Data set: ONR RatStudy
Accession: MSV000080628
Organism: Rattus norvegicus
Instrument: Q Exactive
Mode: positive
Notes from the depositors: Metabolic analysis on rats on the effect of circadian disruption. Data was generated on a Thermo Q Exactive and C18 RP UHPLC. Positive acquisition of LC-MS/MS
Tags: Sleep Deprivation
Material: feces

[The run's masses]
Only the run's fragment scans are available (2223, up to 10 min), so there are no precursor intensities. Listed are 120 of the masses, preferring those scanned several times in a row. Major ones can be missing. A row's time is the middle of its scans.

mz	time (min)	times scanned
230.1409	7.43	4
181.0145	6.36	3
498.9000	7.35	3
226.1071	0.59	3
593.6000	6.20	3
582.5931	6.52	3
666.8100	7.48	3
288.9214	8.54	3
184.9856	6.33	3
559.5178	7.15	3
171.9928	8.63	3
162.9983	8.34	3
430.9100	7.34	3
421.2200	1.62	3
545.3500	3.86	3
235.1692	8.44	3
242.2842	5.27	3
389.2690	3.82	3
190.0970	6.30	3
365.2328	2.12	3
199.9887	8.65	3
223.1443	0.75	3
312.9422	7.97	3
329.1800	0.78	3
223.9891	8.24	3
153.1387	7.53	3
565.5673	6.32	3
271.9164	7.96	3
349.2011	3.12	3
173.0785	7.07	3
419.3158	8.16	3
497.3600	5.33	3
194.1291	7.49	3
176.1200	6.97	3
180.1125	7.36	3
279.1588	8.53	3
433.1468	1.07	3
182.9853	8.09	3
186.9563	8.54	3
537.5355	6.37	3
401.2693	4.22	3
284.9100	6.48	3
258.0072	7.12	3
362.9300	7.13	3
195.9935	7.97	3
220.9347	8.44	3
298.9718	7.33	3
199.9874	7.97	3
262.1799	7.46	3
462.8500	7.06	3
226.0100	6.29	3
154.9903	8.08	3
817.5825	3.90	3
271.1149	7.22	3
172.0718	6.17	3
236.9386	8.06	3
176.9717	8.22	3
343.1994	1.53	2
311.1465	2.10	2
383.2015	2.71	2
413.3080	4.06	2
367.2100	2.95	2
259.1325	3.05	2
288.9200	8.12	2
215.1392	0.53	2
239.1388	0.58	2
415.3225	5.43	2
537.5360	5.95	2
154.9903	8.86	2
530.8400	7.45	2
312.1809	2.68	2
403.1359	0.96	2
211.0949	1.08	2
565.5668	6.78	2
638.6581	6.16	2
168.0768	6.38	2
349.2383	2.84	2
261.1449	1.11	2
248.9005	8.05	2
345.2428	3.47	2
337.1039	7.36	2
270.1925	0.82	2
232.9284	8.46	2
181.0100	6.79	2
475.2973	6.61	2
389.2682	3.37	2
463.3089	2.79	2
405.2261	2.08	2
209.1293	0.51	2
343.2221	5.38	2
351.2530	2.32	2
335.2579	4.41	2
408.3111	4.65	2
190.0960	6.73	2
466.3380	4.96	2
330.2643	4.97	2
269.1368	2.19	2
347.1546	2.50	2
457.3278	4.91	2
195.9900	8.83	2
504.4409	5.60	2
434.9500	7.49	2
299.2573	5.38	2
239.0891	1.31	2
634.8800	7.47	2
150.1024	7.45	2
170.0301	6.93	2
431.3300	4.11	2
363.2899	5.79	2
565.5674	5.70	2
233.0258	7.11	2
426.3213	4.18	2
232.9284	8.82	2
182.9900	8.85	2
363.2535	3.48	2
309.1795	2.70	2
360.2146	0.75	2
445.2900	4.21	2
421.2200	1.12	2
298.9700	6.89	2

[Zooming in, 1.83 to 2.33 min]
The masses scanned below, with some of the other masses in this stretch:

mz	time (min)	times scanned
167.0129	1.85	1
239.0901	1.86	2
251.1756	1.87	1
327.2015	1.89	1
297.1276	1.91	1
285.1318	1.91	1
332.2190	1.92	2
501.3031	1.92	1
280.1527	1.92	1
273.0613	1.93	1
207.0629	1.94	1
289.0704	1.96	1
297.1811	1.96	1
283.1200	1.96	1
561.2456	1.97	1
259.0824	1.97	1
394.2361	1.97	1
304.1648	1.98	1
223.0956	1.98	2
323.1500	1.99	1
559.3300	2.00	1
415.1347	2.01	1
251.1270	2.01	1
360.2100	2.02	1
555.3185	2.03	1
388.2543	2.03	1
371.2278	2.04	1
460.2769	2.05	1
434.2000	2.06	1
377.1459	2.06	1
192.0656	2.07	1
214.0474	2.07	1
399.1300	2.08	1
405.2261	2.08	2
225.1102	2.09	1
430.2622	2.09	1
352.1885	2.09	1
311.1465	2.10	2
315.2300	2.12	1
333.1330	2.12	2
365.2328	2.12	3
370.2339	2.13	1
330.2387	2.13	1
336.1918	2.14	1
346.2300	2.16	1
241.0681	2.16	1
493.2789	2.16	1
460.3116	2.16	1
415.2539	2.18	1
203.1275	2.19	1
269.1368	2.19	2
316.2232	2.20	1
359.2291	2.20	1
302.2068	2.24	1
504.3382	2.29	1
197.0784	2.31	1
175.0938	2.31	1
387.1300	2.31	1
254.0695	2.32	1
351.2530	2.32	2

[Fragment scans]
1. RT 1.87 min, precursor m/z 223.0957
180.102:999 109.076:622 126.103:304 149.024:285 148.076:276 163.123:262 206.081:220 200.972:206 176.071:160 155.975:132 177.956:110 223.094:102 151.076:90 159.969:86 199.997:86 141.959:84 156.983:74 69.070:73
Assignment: Composition C12H15O4+; not identified further. A better scan would help confirm this. Much of the strong signal is not assigned to this ion.

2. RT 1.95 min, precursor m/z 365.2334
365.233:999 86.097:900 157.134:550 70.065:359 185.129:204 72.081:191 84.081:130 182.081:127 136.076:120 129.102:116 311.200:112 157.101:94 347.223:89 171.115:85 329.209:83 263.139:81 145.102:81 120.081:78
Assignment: Small ions: 157.101 C12H13+, 145.102 C11H13+, 136.076 C8H10NO+, 120.081 C8H10N+, 86.097 C5H12N+, 84.081 C5H10N+, 72.081 C4H10N+, 70.065 C4H8N+. Possible markers: 86.097 (leucine or isoleucine immonium), 70.065 (proline immonium). Formula: undetermined. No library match.

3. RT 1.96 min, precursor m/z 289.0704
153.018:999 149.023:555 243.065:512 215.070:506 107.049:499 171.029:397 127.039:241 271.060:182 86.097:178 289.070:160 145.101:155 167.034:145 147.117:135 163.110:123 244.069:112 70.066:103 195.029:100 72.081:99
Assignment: Neutral losses: H2O to 271.060, CH2O2 to 243.065, C2H2O3 to 215.070. Small ions: 86.097 C5H12N+, 72.081 C4H10N+, 70.066 C4H8N+. Possible markers: 86.097 (leucine or isoleucine immonium). Formula: undetermined. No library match.

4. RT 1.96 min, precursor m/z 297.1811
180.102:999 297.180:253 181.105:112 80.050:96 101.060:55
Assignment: Ion formula probably C15H25N2O4+. A better scan would help confirm this. Confidence 0.60.
Fragment ions: 80.050 C5H6N+; 101.060 C5H9O2+ loss of C10H16N2O2; 180.102 C10H14NO2+ loss of C5H11NO2; 297.180 precursor

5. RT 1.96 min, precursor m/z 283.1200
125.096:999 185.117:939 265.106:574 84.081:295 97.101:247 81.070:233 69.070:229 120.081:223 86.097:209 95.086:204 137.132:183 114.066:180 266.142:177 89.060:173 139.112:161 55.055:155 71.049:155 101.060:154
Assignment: Small ions: 137.132 C10H17+, 120.081 C8H10N+, 97.101 C7H13+, 95.086 C7H11+, 89.060 C4H9O2+, 86.097 C5H12N+, 84.081 C5H10N+, 81.070 C6H9+, 71.049 C4H7O+, 69.070 C5H9+, 55.055 C4H7+. Possible markers: 120.081 (phenylalanine immonium), 89.060 (polyethylene glycol unit), 86.097 (leucine or isoleucine immonium). Formula: undetermined. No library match.

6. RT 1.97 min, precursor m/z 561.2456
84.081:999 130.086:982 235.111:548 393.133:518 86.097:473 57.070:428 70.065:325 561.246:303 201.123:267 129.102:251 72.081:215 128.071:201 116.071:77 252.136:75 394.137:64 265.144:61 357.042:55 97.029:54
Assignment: Small ions: 116.071 C5H10NO2+, 86.097 C5H12N+, 84.081 C5H10N+, 72.081 C4H10N+, 70.065 C4H8N+, 57.070 C4H9+. Possible markers: 86.097 (leucine or isoleucine immonium), 84.081 (lysine or pipecolate immonium), 70.065 (proline immonium). Formula: undetermined. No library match.

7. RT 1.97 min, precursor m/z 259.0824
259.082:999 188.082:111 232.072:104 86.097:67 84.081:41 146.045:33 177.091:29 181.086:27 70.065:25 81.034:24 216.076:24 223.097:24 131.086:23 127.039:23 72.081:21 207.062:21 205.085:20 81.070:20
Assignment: Ion formula probably C12H11N4O3+.

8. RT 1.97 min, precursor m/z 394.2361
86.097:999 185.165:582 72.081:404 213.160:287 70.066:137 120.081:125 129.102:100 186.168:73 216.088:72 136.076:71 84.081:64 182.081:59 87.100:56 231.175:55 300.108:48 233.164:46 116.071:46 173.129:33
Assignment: Likely formula C20H31N3O5 ([M+H]+, ion C20H32N3O5+). Confidence 0.99.
Possible structures for C20H31N3O5 [M+H]+ (probability): Ile-Val-Tyr, CCC(C)C(N)C(=O)NC(C(=O)NC(Cc1ccc(O)cc1)C(=O)O)C(C)C, p=6%; Val-Ile-Tyr, CCC(C)C(NC(=O)C(N)C(C)C)C(=O)NC(Cc1ccc(O)cc1)C(=O)O, p=5%; something else, p=89%
Fragment ions: 70.066 C4H8N+; 72.081 C4H10N+; 84.081 C5H10N+; 86.097 C5H12N+; 116.071 C5H10NO2+; 120.081 C8H10N+; 129.102 C6H13N2O+; 136.076 C8H10NO+; 182.081 C9H12NO3+; 185.165 C10H21N2O+; 213.160 C11H21N2O2+ loss of C9H11NO3; 216.088 C9H14NO5+ loss of C11H18N2; 231.175 C16H23O+ loss of C4H9N3O4; 233.164 C14H21N2O+ loss of C6H11NO4

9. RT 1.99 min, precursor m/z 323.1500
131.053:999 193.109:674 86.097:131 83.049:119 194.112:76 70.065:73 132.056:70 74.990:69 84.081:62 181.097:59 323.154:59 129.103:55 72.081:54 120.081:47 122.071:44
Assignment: Small ions: 129.103 C6H13N2O+, 86.097 C5H12N+, 84.081 C5H10N+, 72.081 C4H10N+, 70.065 C4H8N+. Formula: undetermined. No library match.

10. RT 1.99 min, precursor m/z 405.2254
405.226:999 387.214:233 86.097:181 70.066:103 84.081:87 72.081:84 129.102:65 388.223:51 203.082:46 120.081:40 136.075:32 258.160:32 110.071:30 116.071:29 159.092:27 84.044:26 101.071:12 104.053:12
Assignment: Neutral losses: H2O to 387.214. Small ions: 159.092 C10H11N2+, 120.081 C8H10N+, 116.071 C5H10NO2+, 101.071 C4H9N2O+, 86.097 C5H12N+, 84.081 C5H10N+, 84.044 C4H6NO+, 72.081 C4H10N+, 70.066 C4H8N+. Possible markers: 120.081 (phenylalanine immonium), 86.097 (leucine or isoleucine immonium), 84.081 (lysine or pipecolate immonium). Candidate ion formulas, none certain: C18H33N2O8+, score 0.20. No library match.

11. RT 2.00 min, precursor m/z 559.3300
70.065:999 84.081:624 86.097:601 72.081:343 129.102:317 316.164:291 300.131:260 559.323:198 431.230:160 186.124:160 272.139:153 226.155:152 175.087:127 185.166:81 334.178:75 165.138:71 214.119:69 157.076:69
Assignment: Small ions: 165.138 C10H17N2+, 157.076 C10H9N2+, 86.097 C5H12N+, 84.081 C5H10N+, 72.081 C4H10N+, 70.065 C4H8N+. Possible markers: 86.097 (leucine or isoleucine immonium), 84.081 (lysine or pipecolate immonium), 70.065 (proline immonium). Formula: undetermined. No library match.

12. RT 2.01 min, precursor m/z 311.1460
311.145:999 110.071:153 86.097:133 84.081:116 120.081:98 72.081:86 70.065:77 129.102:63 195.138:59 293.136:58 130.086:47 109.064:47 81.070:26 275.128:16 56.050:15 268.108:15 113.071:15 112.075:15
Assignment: Ion formula probably C12H19N6O4+. This spectrum alone may not be enough to confirm it. Confidence 0.65.
Fragment ions: 56.050 C3H6N+; 70.065 C4H8N+; 72.081 C4H10N+; 81.070 C6H9+; 84.081 C5H10N+; 86.097 C5H12N+; 110.071 C5H8N3+; 113.071 C5H9N2O+ loss of C7H10N4O3; 120.081 C8H10N+ loss of C4H9N5O4; 129.102 C6H13N2O+ loss of C6H6N4O3; 130.086 C6H12NO2+ loss of C6H7N5O2; 195.138 C10H17N3O+•; 293.136 C12H17N6O3+ loss of H2O; 311.145 precursor

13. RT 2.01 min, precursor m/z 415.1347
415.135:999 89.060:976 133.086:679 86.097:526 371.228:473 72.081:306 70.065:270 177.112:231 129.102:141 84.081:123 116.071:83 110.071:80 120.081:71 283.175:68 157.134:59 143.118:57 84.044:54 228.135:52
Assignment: Small ions: 157.134 C8H17N2O+, 120.081 C8H10N+, 116.071 C5H10NO2+, 89.060 C4H9O2+, 86.097 C5H12N+, 84.081 C5H10N+, 84.044 C4H6NO+, 72.081 C4H10N+, 70.065 C4H8N+. Possible markers: 89.060 (polyethylene glycol unit), 86.097 (leucine or isoleucine immonium), 70.065 (proline immonium). Candidate ion formulas, none certain: C17H23N2O10+, score 0.31. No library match.

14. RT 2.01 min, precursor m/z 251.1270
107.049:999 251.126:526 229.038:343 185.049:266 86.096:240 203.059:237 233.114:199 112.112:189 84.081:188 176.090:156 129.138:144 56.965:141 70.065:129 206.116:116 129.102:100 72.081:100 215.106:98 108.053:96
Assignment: Small ions: 129.138 C7H17N2+, 112.112 C7H14N+, 86.096 C5H12N+, 84.081 C5H10N+, 72.081 C4H10N+, 70.065 C4H8N+. Possible markers: 86.096 (leucine or isoleucine immonium), 84.081 (lysine or pipecolate immonium). Formula: undetermined. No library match.

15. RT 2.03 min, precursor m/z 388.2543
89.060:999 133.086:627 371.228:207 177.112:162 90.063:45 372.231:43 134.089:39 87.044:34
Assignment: Best structure, with high confidence: Octaethylene glycol, OCCOCCOCCOCCOCCOCCOCCOCCO (C16H34O9, [M+NH4]+). Confidence 0.90. Class: Organooxygen compounds.
Possible structures for C16H34O9 [M+NH4]+ (probability): Octaethylene glycol, OCCOCCOCCOCCOCCOCCOCCOCCO, p=90%; something else, p=10%
Fragment ions: 89.060 C4H9O2+ (piece *CCOCCO); 133.086 C6H13O3+ (piece *CCOCCOCCO); 177.112 C8H17O4+ (piece *CCOCCOCCOCCO); 371.228 C16H35O9+ loss of NH3

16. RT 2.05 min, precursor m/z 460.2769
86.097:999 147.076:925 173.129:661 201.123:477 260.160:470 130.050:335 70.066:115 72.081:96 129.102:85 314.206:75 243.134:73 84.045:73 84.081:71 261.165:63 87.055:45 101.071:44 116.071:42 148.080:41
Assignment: Likely formula C20H37N5O7 ([M+H]+, ion C20H38N5O7+). Confidence 0.98.
Fragment ions: 70.066 C4H8N+; 72.081 C4H10N+; 84.045 C4H6NO+; 84.081 C5H10N+; 86.097 C5H12N+; 87.055 C3H7N2O+; 101.071 C4H9N2O+; 116.071 C5H10NO2+; 129.102 C6H13N2O+; 130.050 C5H8NO3+; 147.076 C5H11N2O3+; 173.129 C8H17N2O2+; 201.123 C9H17N2O3+; 243.134 C11H19N2O4+; 260.160 C11H22N3O4+; 314.206 C15H28N3O4+ loss of C5H10N2O3

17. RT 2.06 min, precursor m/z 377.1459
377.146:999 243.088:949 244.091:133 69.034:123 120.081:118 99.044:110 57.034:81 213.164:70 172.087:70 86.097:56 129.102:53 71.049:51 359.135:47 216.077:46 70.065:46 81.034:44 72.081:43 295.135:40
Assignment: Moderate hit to Riboflavin, Cc1cc2nc3c(=O)[nH]c(=O)nc-3n(CC(O)C(O)C(O)CO)c2cc1C; C17H20N4O6 as [M+H]+. The formula is firmer than the structure. (Organoheterocyclic compounds / Pteridines and derivatives).
Fragment ions: 57.034 C3H5O+; 69.034 C4H5O+; 71.049 C4H7O+; 81.034 C5H5O+; 99.044 C5H7O2+; 172.087 C10H10N3+; 216.077 C11H10N3O2+ loss of C6H11NO4; 359.135 C17H19N4O5+ loss of H2O; 377.146 precursor

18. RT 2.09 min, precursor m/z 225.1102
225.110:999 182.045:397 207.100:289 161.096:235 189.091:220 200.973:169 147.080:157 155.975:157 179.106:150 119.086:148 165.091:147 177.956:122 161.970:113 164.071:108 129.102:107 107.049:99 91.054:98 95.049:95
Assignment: Neutral losses: H2O to 207.100. Small ions: 119.086 C9H11+, 91.054 C7H7+. Possible markers: 91.054 (benzyl or tropylium). Formula: undetermined. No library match.

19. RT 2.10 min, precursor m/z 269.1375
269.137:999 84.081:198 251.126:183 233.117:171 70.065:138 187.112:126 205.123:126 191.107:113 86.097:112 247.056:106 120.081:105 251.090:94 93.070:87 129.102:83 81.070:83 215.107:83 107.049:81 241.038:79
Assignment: Neutral losses: 2 H2O to 233.117, 3 H2O to 215.107, CH2O2 + H2O to 205.123. Small ions: 120.081 C8H10N+, 93.070 C7H9+, 86.097 C5H12N+, 84.081 C5H10N+, 81.070 C6H9+, 70.065 C4H8N+. Possible markers: 120.081 (phenylalanine immonium), 86.097 (leucine or isoleucine immonium), 84.081 (lysine or pipecolate immonium). Formula: undetermined. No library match.

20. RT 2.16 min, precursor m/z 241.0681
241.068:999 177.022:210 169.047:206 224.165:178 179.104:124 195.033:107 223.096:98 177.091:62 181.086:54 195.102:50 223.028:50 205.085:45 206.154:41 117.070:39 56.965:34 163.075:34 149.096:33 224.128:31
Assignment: Small ions: 117.070 C9H9+. Formula: undetermined. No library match.

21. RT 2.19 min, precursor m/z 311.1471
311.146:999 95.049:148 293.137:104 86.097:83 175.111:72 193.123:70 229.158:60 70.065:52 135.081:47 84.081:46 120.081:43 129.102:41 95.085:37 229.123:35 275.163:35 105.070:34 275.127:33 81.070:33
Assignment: Neutral losses: H2O to 293.137, 2 H2O to 275.127. Small ions: 120.081 C8H10N+, 105.070 C8H9+, 95.085 C7H11+, 86.097 C5H12N+, 84.081 C5H10N+, 81.070 C6H9+, 70.065 C4H8N+. Possible markers: 120.081 (phenylalanine immonium), 86.097 (leucine or isoleucine immonium), 84.081 (lysine or pipecolate immonium). Formula: undetermined. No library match.

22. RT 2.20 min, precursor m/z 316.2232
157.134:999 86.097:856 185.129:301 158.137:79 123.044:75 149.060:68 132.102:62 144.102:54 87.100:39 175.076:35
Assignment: Likely formula C15H29N3O4 ([M+H]+, ion C15H30N3O4+). Confidence 0.97.
Possible structures for C15H29N3O4 [M+H]+ (probability): Ala-Ile-Ile, CCC(C)C(NC(=O)C(NC(=O)C(C)N)C(C)CC)C(=O)O, p=8%; Ala-Ile-Leu, CCC(C)C(NC(=O)C(C)N)C(=O)NC(CC(C)C)C(=O)O, p=6%; Ala-Leu-Ile, CCC(C)C(NC(=O)C(CC(C)C)NC(=O)C(C)N)C(=O)O, p=5%; Ala-Leu-Leu, CC(C)CC(NC(=O)C(CC(C)C)NC(=O)C(C)N)C(=O)O, p=3%; something else, p=78%
Fragment ions: 86.097 C5H12N+; 123.044 C7H7O2+; 132.102 C6H14NO2+ loss of C9H16N2O2; 144.102 C7H14NO2+ loss of C8H16N2O2; 149.060 C9H9O2+; 157.134 C8H17N2O+ loss of C7H13NO3; 185.129 C9H17N2O2+ loss of C6H13NO2

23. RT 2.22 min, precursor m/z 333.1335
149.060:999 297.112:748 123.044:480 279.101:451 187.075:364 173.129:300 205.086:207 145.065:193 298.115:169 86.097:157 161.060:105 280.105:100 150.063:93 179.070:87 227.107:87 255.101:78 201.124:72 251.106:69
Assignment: Neutral losses: 2 H2O to 297.112, 3 H2O to 279.101, C6H10O4 to 187.075. Small ions: 86.097 C5H12N+. Possible markers: 86.097 (leucine or isoleucine immonium). Formula: undetermined. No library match.

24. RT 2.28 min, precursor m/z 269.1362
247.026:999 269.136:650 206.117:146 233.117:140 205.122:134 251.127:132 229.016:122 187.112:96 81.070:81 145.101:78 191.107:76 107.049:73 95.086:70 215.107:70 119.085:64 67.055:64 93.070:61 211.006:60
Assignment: Ion formula probably C12H22NaO5+. This ion alone may not settle the call. Much of the strong signal is not assigned to this ion.

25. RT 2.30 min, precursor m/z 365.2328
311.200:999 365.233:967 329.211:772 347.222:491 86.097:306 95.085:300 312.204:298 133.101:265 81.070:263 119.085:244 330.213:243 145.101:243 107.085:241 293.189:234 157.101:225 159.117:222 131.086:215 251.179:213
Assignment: Neutral losses: H2O to 347.222, 2 H2O to 329.211, 3 H2O to 311.200. Small ions: 159.117 C12H15+, 157.101 C12H13+, 145.101 C11H13+, 133.101 C10H13+, 131.086 C10H11+, 119.085 C9H11+, 107.085 C8H11+, 95.085 C7H11+, 86.097 C5H12N+, 81.070 C6H9+. Possible markers: 86.097 (leucine or isoleucine immonium). Formula: undetermined. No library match.

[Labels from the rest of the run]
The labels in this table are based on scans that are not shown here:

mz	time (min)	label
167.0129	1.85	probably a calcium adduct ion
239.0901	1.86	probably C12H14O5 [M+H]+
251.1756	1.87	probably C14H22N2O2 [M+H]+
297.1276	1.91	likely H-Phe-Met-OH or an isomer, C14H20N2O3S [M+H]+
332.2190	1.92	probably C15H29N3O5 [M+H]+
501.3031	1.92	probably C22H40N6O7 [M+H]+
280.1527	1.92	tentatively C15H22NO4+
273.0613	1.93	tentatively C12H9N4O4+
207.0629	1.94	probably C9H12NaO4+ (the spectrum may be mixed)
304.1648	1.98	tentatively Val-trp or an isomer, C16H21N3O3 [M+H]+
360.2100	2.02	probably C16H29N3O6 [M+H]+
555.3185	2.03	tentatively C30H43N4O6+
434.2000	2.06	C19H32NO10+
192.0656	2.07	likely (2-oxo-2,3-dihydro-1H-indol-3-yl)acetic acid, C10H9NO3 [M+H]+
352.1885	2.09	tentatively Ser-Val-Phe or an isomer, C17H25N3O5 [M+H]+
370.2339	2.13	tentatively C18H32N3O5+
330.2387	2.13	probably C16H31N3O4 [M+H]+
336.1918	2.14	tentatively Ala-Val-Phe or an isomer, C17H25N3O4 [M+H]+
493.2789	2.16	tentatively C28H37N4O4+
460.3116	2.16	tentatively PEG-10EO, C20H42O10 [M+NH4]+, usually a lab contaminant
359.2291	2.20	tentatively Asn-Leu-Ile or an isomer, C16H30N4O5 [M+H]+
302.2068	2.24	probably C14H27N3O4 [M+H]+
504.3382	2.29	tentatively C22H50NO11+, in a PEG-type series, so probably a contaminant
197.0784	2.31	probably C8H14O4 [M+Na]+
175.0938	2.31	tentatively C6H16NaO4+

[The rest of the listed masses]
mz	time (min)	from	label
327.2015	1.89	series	likely an ethoxylated polymer, one of a series with steps of C2H4O
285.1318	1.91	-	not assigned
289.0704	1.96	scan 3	not assigned
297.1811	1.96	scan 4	tentatively C15H25N2O4+
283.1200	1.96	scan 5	not assigned
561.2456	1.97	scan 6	not assigned
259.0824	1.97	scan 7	tentatively C12H11N4O3+
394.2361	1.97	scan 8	probably C20H31N3O5 [M+H]+
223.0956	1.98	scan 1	probably C12H15O4+ (the spectrum may be mixed)
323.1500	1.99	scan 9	not assigned
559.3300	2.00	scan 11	not assigned
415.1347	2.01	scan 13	not assigned
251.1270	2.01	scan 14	not assigned
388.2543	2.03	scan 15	Octaethylene glycol, C16H34O9 [M+NH4]+, usually a lab contaminant
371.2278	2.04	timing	probably [M+H]+ of the molecule that gives 388.2543 (Octaethylene glycol), usually a lab contaminant
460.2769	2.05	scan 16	probably C20H37N5O7 [M+H]+
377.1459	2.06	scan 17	tentatively Riboflavin or an isomer, C17H20N4O6 [M+H]+
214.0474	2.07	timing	probably [M+Na]+ of the molecule that gives 192.0656 (likely (2-oxo-2,3-dihydro-1H-indol-3-yl)acetic acid)
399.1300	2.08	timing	probably [M+Na]+ of the molecule that gives 377.1459 (tentatively Riboflavin or an isomer)
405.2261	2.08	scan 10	not assigned
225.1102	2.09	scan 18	not assigned
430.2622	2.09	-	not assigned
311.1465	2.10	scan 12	tentatively C12H19N6O4+
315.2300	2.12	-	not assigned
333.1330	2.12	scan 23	not assigned
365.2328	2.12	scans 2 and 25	not assigned
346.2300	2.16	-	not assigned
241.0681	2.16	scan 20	not assigned
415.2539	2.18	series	likely an ethoxylated polymer, one of a series with steps of C2H4O
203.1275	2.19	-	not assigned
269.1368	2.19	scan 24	tentatively C12H22NaO5+ (the spectrum may be mixed)
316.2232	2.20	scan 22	probably C15H29N3O4 [M+H]+
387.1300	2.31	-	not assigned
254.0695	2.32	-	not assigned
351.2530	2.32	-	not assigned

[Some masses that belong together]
- At 2.03 min, 2 masses probably come from one molecule, Octaethylene glycol (C16H34O9), usually a lab contaminant: 388.2543 [M+NH4]+ and 371.2278 [M+H]+.
- At 2.06 min, 2 masses probably come from one molecule, tentatively Riboflavin or an isomer (C17H20N4O6): 377.1459 [M+H]+ and 399.1300 [M+Na]+.
- At 2.07 min, 2 masses probably come from one molecule, likely (2-oxo-2,3-dihydro-1H-indol-3-yl)acetic acid (C10H9NO3): 192.0656 [M+H]+ and 214.0474 [M+Na]+.